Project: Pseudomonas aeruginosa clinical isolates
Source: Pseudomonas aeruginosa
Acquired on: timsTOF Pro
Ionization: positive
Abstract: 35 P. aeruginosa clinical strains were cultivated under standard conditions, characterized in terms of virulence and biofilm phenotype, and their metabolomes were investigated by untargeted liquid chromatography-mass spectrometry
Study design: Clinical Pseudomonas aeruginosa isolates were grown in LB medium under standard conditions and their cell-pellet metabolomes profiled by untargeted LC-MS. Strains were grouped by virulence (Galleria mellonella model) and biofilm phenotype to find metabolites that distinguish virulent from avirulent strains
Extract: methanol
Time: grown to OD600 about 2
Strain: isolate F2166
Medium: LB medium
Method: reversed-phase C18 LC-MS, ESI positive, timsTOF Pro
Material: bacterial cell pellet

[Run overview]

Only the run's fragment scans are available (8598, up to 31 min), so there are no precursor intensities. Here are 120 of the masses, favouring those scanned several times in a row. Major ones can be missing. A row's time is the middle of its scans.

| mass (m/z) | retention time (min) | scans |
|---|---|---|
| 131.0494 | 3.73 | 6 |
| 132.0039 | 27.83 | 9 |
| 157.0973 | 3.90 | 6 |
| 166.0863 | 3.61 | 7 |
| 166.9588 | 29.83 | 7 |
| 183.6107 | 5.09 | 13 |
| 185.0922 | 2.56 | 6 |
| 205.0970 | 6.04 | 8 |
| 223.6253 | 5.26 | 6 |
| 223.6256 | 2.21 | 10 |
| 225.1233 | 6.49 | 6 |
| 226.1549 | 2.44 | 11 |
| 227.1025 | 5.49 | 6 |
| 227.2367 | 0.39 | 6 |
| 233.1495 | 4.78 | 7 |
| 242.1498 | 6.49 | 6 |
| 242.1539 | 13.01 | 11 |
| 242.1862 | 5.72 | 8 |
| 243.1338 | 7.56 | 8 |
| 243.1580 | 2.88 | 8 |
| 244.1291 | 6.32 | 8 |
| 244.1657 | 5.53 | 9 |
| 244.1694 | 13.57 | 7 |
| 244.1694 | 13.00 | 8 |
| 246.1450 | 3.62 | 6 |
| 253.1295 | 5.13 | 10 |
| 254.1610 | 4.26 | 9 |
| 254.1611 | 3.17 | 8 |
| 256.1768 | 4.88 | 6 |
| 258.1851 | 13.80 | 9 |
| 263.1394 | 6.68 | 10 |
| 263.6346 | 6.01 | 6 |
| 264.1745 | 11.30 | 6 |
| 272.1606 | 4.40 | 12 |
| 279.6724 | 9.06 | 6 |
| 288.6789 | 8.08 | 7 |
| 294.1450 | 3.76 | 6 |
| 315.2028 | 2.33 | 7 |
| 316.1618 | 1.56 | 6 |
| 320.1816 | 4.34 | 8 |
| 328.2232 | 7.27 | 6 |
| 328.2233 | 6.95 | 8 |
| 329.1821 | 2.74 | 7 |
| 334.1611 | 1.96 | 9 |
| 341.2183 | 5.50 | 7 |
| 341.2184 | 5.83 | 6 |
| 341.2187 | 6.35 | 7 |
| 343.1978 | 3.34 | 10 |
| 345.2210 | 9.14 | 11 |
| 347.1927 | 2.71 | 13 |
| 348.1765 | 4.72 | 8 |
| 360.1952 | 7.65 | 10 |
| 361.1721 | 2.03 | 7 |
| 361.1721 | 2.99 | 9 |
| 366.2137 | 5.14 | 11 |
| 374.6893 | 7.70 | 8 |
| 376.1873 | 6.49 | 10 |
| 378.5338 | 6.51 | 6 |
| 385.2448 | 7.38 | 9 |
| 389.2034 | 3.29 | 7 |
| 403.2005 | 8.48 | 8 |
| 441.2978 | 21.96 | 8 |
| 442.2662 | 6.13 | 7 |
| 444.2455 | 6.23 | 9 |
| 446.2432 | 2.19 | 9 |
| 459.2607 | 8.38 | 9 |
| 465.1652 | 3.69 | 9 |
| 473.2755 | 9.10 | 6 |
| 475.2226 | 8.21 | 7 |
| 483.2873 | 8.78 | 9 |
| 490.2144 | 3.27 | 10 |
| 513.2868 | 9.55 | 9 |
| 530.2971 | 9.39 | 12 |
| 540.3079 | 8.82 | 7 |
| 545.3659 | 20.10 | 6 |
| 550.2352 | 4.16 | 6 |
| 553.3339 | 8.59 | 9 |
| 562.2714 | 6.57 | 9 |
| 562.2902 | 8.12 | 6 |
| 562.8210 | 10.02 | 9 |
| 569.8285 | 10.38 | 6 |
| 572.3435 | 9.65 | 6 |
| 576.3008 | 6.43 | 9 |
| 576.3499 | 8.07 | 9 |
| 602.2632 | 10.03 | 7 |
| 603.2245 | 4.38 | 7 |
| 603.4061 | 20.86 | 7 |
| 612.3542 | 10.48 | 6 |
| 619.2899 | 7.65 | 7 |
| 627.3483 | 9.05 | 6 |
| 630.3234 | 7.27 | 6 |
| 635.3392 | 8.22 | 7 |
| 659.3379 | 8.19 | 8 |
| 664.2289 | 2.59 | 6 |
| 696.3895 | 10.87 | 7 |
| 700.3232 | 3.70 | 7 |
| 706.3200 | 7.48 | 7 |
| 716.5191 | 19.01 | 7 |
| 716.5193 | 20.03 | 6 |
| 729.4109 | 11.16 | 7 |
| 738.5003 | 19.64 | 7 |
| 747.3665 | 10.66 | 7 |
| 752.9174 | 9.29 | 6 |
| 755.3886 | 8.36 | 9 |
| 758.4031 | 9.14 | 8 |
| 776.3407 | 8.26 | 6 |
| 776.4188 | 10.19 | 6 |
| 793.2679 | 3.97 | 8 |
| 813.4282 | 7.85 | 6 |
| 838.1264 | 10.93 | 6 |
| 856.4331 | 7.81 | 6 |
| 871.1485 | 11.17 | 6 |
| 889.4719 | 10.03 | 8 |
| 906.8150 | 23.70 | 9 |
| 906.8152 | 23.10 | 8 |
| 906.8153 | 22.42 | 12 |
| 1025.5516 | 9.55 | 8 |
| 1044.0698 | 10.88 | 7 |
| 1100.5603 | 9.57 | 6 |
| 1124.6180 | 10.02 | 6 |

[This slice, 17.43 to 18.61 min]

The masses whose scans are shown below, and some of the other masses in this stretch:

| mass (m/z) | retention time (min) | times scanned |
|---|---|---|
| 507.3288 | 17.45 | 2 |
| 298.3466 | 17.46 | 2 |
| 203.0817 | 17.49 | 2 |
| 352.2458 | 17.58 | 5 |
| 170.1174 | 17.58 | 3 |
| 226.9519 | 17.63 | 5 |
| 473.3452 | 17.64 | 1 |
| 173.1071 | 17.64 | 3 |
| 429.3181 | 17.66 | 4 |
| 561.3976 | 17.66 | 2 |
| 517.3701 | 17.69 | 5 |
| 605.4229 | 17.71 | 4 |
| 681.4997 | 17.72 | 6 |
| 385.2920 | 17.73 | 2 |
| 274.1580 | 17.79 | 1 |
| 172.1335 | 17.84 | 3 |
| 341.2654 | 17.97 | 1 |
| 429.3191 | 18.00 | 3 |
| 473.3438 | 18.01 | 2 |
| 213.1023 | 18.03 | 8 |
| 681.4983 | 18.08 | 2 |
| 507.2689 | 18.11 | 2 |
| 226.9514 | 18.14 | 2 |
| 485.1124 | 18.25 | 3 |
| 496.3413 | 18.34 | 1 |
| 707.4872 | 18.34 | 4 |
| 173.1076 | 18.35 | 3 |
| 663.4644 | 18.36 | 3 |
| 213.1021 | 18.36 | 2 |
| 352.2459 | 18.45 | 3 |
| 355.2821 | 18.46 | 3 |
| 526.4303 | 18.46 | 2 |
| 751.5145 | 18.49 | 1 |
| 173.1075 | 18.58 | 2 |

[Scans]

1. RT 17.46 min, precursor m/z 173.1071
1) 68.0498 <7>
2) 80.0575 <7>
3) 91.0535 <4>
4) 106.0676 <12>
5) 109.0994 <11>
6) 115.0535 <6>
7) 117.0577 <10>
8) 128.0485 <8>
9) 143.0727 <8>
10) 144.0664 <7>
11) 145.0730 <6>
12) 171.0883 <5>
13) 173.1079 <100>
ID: Tentative composition C11H13N2+.

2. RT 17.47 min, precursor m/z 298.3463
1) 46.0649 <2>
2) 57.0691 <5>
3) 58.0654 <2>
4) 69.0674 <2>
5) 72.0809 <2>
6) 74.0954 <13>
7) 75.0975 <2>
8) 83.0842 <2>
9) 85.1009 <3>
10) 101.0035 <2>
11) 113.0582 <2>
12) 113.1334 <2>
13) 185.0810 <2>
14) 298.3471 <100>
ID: Ion formula C20H44N+; adduct and structure open.

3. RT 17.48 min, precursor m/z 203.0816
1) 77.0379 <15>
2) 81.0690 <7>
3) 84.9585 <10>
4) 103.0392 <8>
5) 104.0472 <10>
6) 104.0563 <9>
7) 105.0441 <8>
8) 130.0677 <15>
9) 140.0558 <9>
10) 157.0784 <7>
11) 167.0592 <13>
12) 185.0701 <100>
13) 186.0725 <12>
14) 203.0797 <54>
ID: Mass differences fit H2O to 185.0701. Small ions: 105.0441 C6H5N2+.

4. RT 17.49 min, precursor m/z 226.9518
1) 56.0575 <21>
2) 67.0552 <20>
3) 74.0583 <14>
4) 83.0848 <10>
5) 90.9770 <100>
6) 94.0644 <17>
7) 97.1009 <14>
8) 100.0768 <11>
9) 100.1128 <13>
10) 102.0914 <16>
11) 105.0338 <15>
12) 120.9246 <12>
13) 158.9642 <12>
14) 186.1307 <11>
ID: Unassigned.

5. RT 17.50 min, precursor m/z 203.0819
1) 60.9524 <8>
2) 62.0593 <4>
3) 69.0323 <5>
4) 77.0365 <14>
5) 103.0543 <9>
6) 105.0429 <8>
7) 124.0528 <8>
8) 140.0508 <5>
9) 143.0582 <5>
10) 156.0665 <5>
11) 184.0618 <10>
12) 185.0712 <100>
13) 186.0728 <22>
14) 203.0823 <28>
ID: Likely Vasicinone, O=c1c2ccccc2nc2n1CCC2O (C11H10N2O2, [M+H]+). (p = 0.82). Class: Diazanaphthalenes. A better scan would help confirm this.
Candidates for C11H10N2O2 [M+H]+, with the chance of each:
Vasicinone, O=c1c2ccccc2nc2n1CCC2O 82%
other 18%
Fragment ions:
103.0543 C8H7+
185.0712 C11H9N2O+ loss of H2O
203.0823 C11H11N2O2+ precursor

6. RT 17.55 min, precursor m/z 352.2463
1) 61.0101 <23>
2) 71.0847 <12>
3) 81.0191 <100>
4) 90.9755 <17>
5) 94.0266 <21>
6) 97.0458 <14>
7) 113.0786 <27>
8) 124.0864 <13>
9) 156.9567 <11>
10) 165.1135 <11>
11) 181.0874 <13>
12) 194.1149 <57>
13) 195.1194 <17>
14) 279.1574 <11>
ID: Tentative composition C18H35NNaO4+. (p = 0.62).
Candidates for C18H35NO4 [M+Na]+, with the chance of each:
CCCCCCCCC1OOC(CCCCCCCC(N)=O)O1 (in silico) 14%
other 86%
Fragment ions:
71.0847 C5H11+
94.0266 C3H5NNaO+
194.1149 C9H17NNaO2+
279.1574 C14H24NaO4+ loss of C4H11N

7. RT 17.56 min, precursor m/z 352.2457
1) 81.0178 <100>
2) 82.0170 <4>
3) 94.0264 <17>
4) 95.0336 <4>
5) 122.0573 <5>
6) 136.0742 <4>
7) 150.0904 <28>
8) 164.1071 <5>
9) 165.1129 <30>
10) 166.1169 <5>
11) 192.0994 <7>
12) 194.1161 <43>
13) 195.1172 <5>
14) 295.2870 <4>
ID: Ion C18H35NNaO4+, likely [M+Na]+ of C18H35NO4; structure open. (p = 0.76).
Candidates for C18H35NO4 [M+Na]+, with the chance of each:
CCCCCCCCC1OOC(CCCCCCCC(N)=O)O1 (in silico) 19%
other 81%
Fragment ions:
94.0264 C3H5NNaO+
95.0336 C2H7O4+
122.0573 C5H9NNaO+
164.1071 C10H14NO+
165.1129 C7H17O4+
192.0994 C9H15NNaO2+
194.1161 C9H17NNaO2+

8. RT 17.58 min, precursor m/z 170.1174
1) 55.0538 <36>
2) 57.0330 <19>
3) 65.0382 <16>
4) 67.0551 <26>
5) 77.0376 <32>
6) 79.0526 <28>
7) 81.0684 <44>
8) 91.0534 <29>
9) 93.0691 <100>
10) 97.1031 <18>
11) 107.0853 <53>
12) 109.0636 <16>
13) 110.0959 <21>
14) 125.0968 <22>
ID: Ion formula C9H16NO2+; adduct and structure open. A better scan would help confirm this. (p = 0.97).
Fragment ions:
55.0538 C4H7+
57.0330 C3H5O+
65.0382 C5H5+
67.0551 C5H7+
91.0534 C7H7+
93.0691 C7H9+ loss of C2H7NO2
107.0853 C8H11+ loss of CH5NO2
110.0959 C7H12N+ loss of C2H4O2
125.0968 C8H13O+ loss of CH3NO

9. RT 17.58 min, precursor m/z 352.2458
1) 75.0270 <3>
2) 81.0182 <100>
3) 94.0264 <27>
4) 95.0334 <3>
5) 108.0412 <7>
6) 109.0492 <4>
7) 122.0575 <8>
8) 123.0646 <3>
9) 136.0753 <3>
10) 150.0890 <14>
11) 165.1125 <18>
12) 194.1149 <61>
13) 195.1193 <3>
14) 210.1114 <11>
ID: Ion C18H35NNaO4+, likely [M+Na]+ of C18H35NO4; structure open. (p = 0.77).
Candidates for C18H35NO4 [M+Na]+, with the chance of each:
CCCCCCCCC1OOC(CCCCCCCC(N)=O)O1 (in silico) 19%
other 81%
Fragment ions:
94.0264 C3H5NNaO+
108.0412 C4H7NNaO+
122.0575 C5H9NNaO+
150.0890 C7H13NNaO+
165.1125 C7H17O4+
194.1149 C9H17NNaO2+

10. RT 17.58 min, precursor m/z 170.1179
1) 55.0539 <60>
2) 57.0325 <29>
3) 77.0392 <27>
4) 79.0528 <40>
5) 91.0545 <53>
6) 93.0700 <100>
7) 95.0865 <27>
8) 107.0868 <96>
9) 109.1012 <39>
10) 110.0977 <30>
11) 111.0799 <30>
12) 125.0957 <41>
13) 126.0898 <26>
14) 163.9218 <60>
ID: Ion formula C9H16NO2+; adduct and structure open. (p = 0.98).
Candidates, with the chance of each:
8-amino-7-oxononanoic acid, CC(N)C(=O)CCCCCC(=O)O as [M+H-H2O]+ 14%
4-(aminomethyl)-1-methylcyclohex-3-ene-1-carboxylic acid, CC1(C(=O)O)CC=C(CN)CC1 as [M+H]+ 3%
other 83%
Fragment ions:
55.0539 C4H7+
77.0392 C6H5+
91.0545 C7H7+
93.0700 C7H9+ loss of C2H7NO2
95.0865 C7H11+ loss of C2H5NO2
109.1012 C8H13+ loss of CH3NO2
111.0799 C7H11O+ loss of C2H5NO
125.0957 C8H13O+ loss of CH3NO

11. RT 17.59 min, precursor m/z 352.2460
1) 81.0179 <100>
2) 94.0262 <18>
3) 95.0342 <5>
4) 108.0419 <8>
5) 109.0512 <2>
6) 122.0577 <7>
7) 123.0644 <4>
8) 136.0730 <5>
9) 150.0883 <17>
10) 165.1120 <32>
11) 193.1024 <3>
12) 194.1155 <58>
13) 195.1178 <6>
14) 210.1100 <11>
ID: Ion C18H35NNaO4+, likely [M+Na]+ of C18H35NO4; structure open. (p = 0.77).
Candidates for C18H35NO4 [M+Na]+, with the chance of each:
CCCCCCCCC1OOC(CCCCCCCC(N)=O)O1 (in silico) 19%
other 81%
Fragment ions:
94.0262 C3H5NNaO+
95.0342 C2H7O4+
108.0419 C4H7NNaO+
122.0577 C5H9NNaO+
136.0730 C6H11NNaO+
150.0883 C7H13NNaO+
165.1120 C7H17O4+
194.1155 C9H17NNaO2+
210.1100 C9H17NNaO3+

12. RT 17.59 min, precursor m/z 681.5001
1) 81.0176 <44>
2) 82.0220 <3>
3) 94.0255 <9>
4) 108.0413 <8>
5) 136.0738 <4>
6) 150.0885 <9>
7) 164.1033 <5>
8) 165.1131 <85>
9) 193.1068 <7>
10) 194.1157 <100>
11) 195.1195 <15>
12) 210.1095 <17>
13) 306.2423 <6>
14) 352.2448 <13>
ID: Tentative composition C36H70N2NaO8+. This ion alone may not settle the call. (p = 0.62).
Fragment ions:
94.0255 C3H5NNaO+
108.0413 C4H7NNaO+
150.0885 C7H13NNaO+
165.1131 C7H17O4+
193.1068 C8H17O5+
194.1157 C9H17NNaO2+
210.1095 C9H17NNaO3+
306.2423 C19H32NO2+
352.2448 C18H35NNaO4+

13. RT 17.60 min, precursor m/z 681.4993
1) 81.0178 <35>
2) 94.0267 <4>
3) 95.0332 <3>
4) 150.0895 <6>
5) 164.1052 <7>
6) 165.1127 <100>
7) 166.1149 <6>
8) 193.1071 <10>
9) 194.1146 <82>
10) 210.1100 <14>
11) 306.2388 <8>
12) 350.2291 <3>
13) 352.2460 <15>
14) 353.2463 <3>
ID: Tentative composition C36H70N2NaO8+. This ion alone may not settle the call. (p = 0.59).
Fragment ions:
150.0895 C7H13NNaO+
164.1052 C8H15NNaO+
165.1127 C7H17O4+
193.1071 C8H17O5+
194.1146 C9H17NNaO2+
210.1100 C9H17NNaO3+
352.2460 C18H35NNaO4+

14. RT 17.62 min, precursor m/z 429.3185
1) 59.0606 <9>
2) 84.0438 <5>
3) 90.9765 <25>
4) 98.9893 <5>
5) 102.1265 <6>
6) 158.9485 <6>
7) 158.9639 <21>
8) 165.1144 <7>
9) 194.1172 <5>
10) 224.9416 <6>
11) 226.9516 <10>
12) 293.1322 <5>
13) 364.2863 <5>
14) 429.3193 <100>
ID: Small ions: 84.0438 C4H6NO+, 59.0606 C2H7N2+. Commonly read as 84.0438 (glutamate or glutamine fragment), though other structures fit.

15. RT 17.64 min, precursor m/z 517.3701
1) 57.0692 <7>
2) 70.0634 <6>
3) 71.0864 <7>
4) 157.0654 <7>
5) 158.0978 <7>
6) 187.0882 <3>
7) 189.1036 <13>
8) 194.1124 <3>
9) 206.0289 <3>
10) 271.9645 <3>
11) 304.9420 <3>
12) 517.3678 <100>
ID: Small ions: 71.0864 C5H11+, 57.0692 C4H9+.

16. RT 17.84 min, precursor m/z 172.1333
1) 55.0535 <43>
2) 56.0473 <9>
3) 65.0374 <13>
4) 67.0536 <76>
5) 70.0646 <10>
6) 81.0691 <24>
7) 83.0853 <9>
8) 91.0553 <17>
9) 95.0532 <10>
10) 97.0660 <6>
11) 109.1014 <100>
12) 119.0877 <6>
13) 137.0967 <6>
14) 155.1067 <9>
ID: Ion formula C9H18NO2+; adduct and structure open. (p = 1.00).
Fragment ions:
55.0535 C4H7+
67.0536 C5H7+
81.0691 C6H9+ loss of C3H9NO2
83.0853 C6H11+ loss of C3H7NO2
91.0553 C7H7+
109.1014 C8H13+ loss of CH5NO2
137.0967 C9H13O+ loss of H2O + NH3
155.1067 C9H15O2+ loss of NH3

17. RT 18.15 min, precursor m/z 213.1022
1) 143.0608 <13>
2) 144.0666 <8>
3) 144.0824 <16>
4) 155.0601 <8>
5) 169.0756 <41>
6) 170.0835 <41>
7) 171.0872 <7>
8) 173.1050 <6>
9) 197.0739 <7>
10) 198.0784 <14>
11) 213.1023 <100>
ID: Harmine, C13H12N2O, [M+H]+, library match (level 2). SMILES c12[nH]c3cc(OC)ccc3c1ccnc2C. Class: Alkaloids and derivatives > Harmala alkaloids.
Fragment ions:
143.0608 C9H7N2+ loss of C4H6O
155.0601 C10H7N2+ loss of C3H6O
169.0756 C11H9N2+ loss of C2H4O
170.0835 C11H10N2+•
198.0784 C12H10N2O+•
213.1023 C13H13N2O+ precursor

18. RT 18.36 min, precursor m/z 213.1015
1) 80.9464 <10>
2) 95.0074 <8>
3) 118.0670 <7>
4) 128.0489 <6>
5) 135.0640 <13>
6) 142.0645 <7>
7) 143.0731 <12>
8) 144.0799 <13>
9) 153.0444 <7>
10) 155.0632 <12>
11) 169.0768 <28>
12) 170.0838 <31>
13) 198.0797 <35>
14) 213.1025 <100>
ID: Likely Harmine, COc1ccc2c(c1)[nH]c1c(C)nccc12 (C13H12N2O, [M+H]+). (p = 0.83). Class: Harmala alkaloids.
Candidates for C13H12N2O [M+H]+, with the chance of each:
Harmine, COc1ccc2c(c1)[nH]c1c(C)nccc12 83%
other 17%
Fragment ions:
128.0489 C9H6N+ loss of C4H7NO
142.0645 C10H8N+ loss of C3H5NO
143.0731 C10H9N+•
169.0768 C11H9N2+ loss of C2H4O
170.0838 C11H10N2+•
198.0797 C12H10N2O+•
213.1025 C13H13N2O+ precursor

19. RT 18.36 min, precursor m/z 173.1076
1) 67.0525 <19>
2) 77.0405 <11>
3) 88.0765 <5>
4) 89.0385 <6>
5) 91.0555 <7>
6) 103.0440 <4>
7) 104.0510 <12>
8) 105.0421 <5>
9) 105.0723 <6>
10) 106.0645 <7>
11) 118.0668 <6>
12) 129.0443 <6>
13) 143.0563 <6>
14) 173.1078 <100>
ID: Ion formula C11H13N2+; adduct and structure open. A better scan would help confirm this.

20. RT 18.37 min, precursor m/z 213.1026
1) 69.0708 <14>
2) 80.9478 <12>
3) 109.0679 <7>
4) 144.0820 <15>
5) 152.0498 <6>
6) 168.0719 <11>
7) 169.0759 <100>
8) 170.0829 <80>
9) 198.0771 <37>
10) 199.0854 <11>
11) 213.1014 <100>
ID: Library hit: Harmine; C13H12N2O; [M+H]+; n1ccc2c([nH]c3cc(OC)ccc32)c1C. Class: Alkaloids and derivatives > Harmala alkaloids.
Fragment ions:
169.0759 C11H9N2+ loss of C2H4O
213.1014 C13H13N2O+ precursor

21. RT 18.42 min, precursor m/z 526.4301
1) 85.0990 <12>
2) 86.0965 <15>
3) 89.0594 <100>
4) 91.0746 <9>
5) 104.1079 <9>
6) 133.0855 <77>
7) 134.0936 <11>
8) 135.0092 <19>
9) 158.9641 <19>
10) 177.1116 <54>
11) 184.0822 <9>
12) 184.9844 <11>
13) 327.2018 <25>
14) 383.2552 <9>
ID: Ion C27H60NO8+, likely [M+NH4]+ of C27H56O8; structure open. (p = 0.91). Class: Organooxygen compounds.
Candidates for C27H56O8 [M+NH4]+, with the chance of each:
CCCCCCCCCCCCCOCCOCCOCCOCCOCCOCCOCCO 19%
CCCCCCCCCCCC(C)OCCOCCOCCOCCOCCOCCOCCO (in silico) 10%
other 71%
Fragment ions:
91.0746 C4H11O2+
184.0822 C5H14NO6+
327.2018 C14H31O8+

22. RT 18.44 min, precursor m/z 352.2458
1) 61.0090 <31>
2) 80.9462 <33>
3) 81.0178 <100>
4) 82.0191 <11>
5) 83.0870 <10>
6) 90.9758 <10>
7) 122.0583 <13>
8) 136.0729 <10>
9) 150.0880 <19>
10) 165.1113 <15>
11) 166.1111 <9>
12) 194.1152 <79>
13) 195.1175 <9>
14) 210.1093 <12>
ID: Ion C18H35NNaO4+, likely [M+Na]+ of C18H35NO4; structure open. A better scan would help confirm this. (p = 0.71).
Candidates for C18H35NO4 [M+Na]+, with the chance of each:
CCCCCCCCC1OOC(CCCCCCCC(N)=O)O1 (in silico) 11%
other 89%
Fragment ions:
122.0583 C5H9NNaO+
136.0729 C6H11NNaO+
194.1152 C9H17NNaO2+
210.1093 C9H17NNaO3+

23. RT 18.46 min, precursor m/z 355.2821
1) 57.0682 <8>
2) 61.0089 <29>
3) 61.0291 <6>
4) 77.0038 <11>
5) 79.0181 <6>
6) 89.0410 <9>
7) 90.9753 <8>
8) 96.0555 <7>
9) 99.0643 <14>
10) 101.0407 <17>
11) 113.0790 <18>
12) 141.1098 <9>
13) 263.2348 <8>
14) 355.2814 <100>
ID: Small ions: 96.0555 C4H6N3+, 79.0181 C5H3O+, 61.0291 C2H5O2+.

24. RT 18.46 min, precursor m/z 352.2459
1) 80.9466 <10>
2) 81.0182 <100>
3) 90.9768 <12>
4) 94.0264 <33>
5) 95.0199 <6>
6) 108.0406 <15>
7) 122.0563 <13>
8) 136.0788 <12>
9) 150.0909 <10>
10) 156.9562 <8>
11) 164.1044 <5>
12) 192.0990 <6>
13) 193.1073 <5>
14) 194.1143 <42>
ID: Tentative composition C18H35NNaO4+. A better scan would help confirm this. (p = 0.72).
Candidates for C18H35NO4 [M+Na]+, with the chance of each:
CCCCCCCCC1OOC(CCCCCCCC(N)=O)O1 (in silico) 11%
other 89%
Fragment ions:
94.0264 C3H5NNaO+
150.0909 C9H12NO+
164.1044 C8H15NNaO+
192.0990 C9H15NNaO2+

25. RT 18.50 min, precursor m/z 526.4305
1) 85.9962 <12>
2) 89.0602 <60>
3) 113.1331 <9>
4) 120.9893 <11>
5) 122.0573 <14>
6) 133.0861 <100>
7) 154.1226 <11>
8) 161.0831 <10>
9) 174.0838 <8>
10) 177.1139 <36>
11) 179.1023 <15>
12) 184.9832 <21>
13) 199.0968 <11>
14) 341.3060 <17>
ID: Ion C27H60NO8+, likely [M+NH4]+ of C27H56O8; structure open. (p = 0.90). Class: Organooxygen compounds. A better scan would help confirm this.
Fragment ions:
113.1331 C8H17+
154.1226 C9H16NO+
161.0831 C10H11NO+•
199.0968 C10H15O4+

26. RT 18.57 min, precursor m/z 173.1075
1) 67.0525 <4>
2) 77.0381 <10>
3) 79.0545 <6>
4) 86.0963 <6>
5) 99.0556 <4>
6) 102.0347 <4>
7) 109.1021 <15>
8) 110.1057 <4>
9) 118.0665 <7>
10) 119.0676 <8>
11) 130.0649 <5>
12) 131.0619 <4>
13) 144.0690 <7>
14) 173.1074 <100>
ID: Tentative composition C11H13N2+.

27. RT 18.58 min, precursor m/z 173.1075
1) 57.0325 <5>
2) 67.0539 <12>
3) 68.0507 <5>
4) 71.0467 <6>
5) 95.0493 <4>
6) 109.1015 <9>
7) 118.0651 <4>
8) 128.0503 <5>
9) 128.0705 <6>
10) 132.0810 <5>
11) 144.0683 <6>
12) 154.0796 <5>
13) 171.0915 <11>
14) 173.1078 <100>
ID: Tentative composition C11H13N2+.

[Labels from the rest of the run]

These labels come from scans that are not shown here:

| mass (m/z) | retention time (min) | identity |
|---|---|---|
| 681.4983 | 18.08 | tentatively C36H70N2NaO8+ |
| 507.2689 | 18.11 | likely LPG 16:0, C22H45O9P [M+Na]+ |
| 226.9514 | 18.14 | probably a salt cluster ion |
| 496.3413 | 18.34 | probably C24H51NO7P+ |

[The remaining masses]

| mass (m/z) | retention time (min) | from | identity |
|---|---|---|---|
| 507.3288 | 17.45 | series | probably a PEG-type polymer or detergent, one of a series with steps of C2H4O |
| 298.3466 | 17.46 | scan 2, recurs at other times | probably C20H44N+ (perhaps background, or a peak's tail) |
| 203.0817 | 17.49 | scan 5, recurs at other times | likely Vasicinone, C11H10N2O2 [M+H]+ (perhaps background, or a peak's tail) |
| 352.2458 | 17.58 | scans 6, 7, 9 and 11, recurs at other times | probably C18H35NO4 [M+Na]+ (perhaps background, or a peak's tail) |
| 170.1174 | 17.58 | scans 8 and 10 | probably C9H16NO2+ |
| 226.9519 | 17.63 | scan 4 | not assigned |
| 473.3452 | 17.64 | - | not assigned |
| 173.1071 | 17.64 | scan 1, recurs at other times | tentatively C11H13N2+ (perhaps background, or a peak's tail) |
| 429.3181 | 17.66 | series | probably a PEG-type polymer or detergent, one of a series with steps of C2H4O |
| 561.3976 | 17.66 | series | probably a PEG-type polymer or detergent, one of a series with steps of C2H4O |
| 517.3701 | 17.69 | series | probably a PEG-type polymer or detergent, one of a series with steps of C2H4O |
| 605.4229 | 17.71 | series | probably a PEG-type polymer or detergent, one of a series with steps of C2H4O |
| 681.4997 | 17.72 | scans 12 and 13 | tentatively C36H70N2NaO8+ |
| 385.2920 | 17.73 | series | probably a PEG-type polymer or detergent, one of a series with steps of C2H4O |
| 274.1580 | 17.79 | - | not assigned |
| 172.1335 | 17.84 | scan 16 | C9H18NO2+ |
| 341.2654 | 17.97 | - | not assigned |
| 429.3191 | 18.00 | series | probably a PEG-type polymer or detergent, one of a series with steps of C2H4O |
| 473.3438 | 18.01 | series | probably a PEG-type polymer or detergent, one of a series with steps of C2H4O |
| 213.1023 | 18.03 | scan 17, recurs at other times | putatively Harmine, C13H12N2O [M+H]+ (perhaps background, or a peak's tail) |
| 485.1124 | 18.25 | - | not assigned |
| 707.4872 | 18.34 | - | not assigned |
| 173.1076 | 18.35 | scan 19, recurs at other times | probably C11H13N2+ (perhaps background, or a peak's tail) |
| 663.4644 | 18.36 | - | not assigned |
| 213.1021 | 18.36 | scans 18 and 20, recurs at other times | likely Harmine, C13H12N2O [M+H]+ (perhaps background, or a peak's tail) |
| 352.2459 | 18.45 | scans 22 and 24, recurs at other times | probably C18H35NO4 [M+Na]+ (perhaps background, or a peak's tail) |
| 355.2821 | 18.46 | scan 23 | not assigned |
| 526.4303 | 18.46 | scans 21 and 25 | probably C27H56O8 [M+NH4]+ |
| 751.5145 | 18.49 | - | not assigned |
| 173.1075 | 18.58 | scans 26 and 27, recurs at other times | tentatively C11H13N2+ (perhaps background, or a peak's tail) |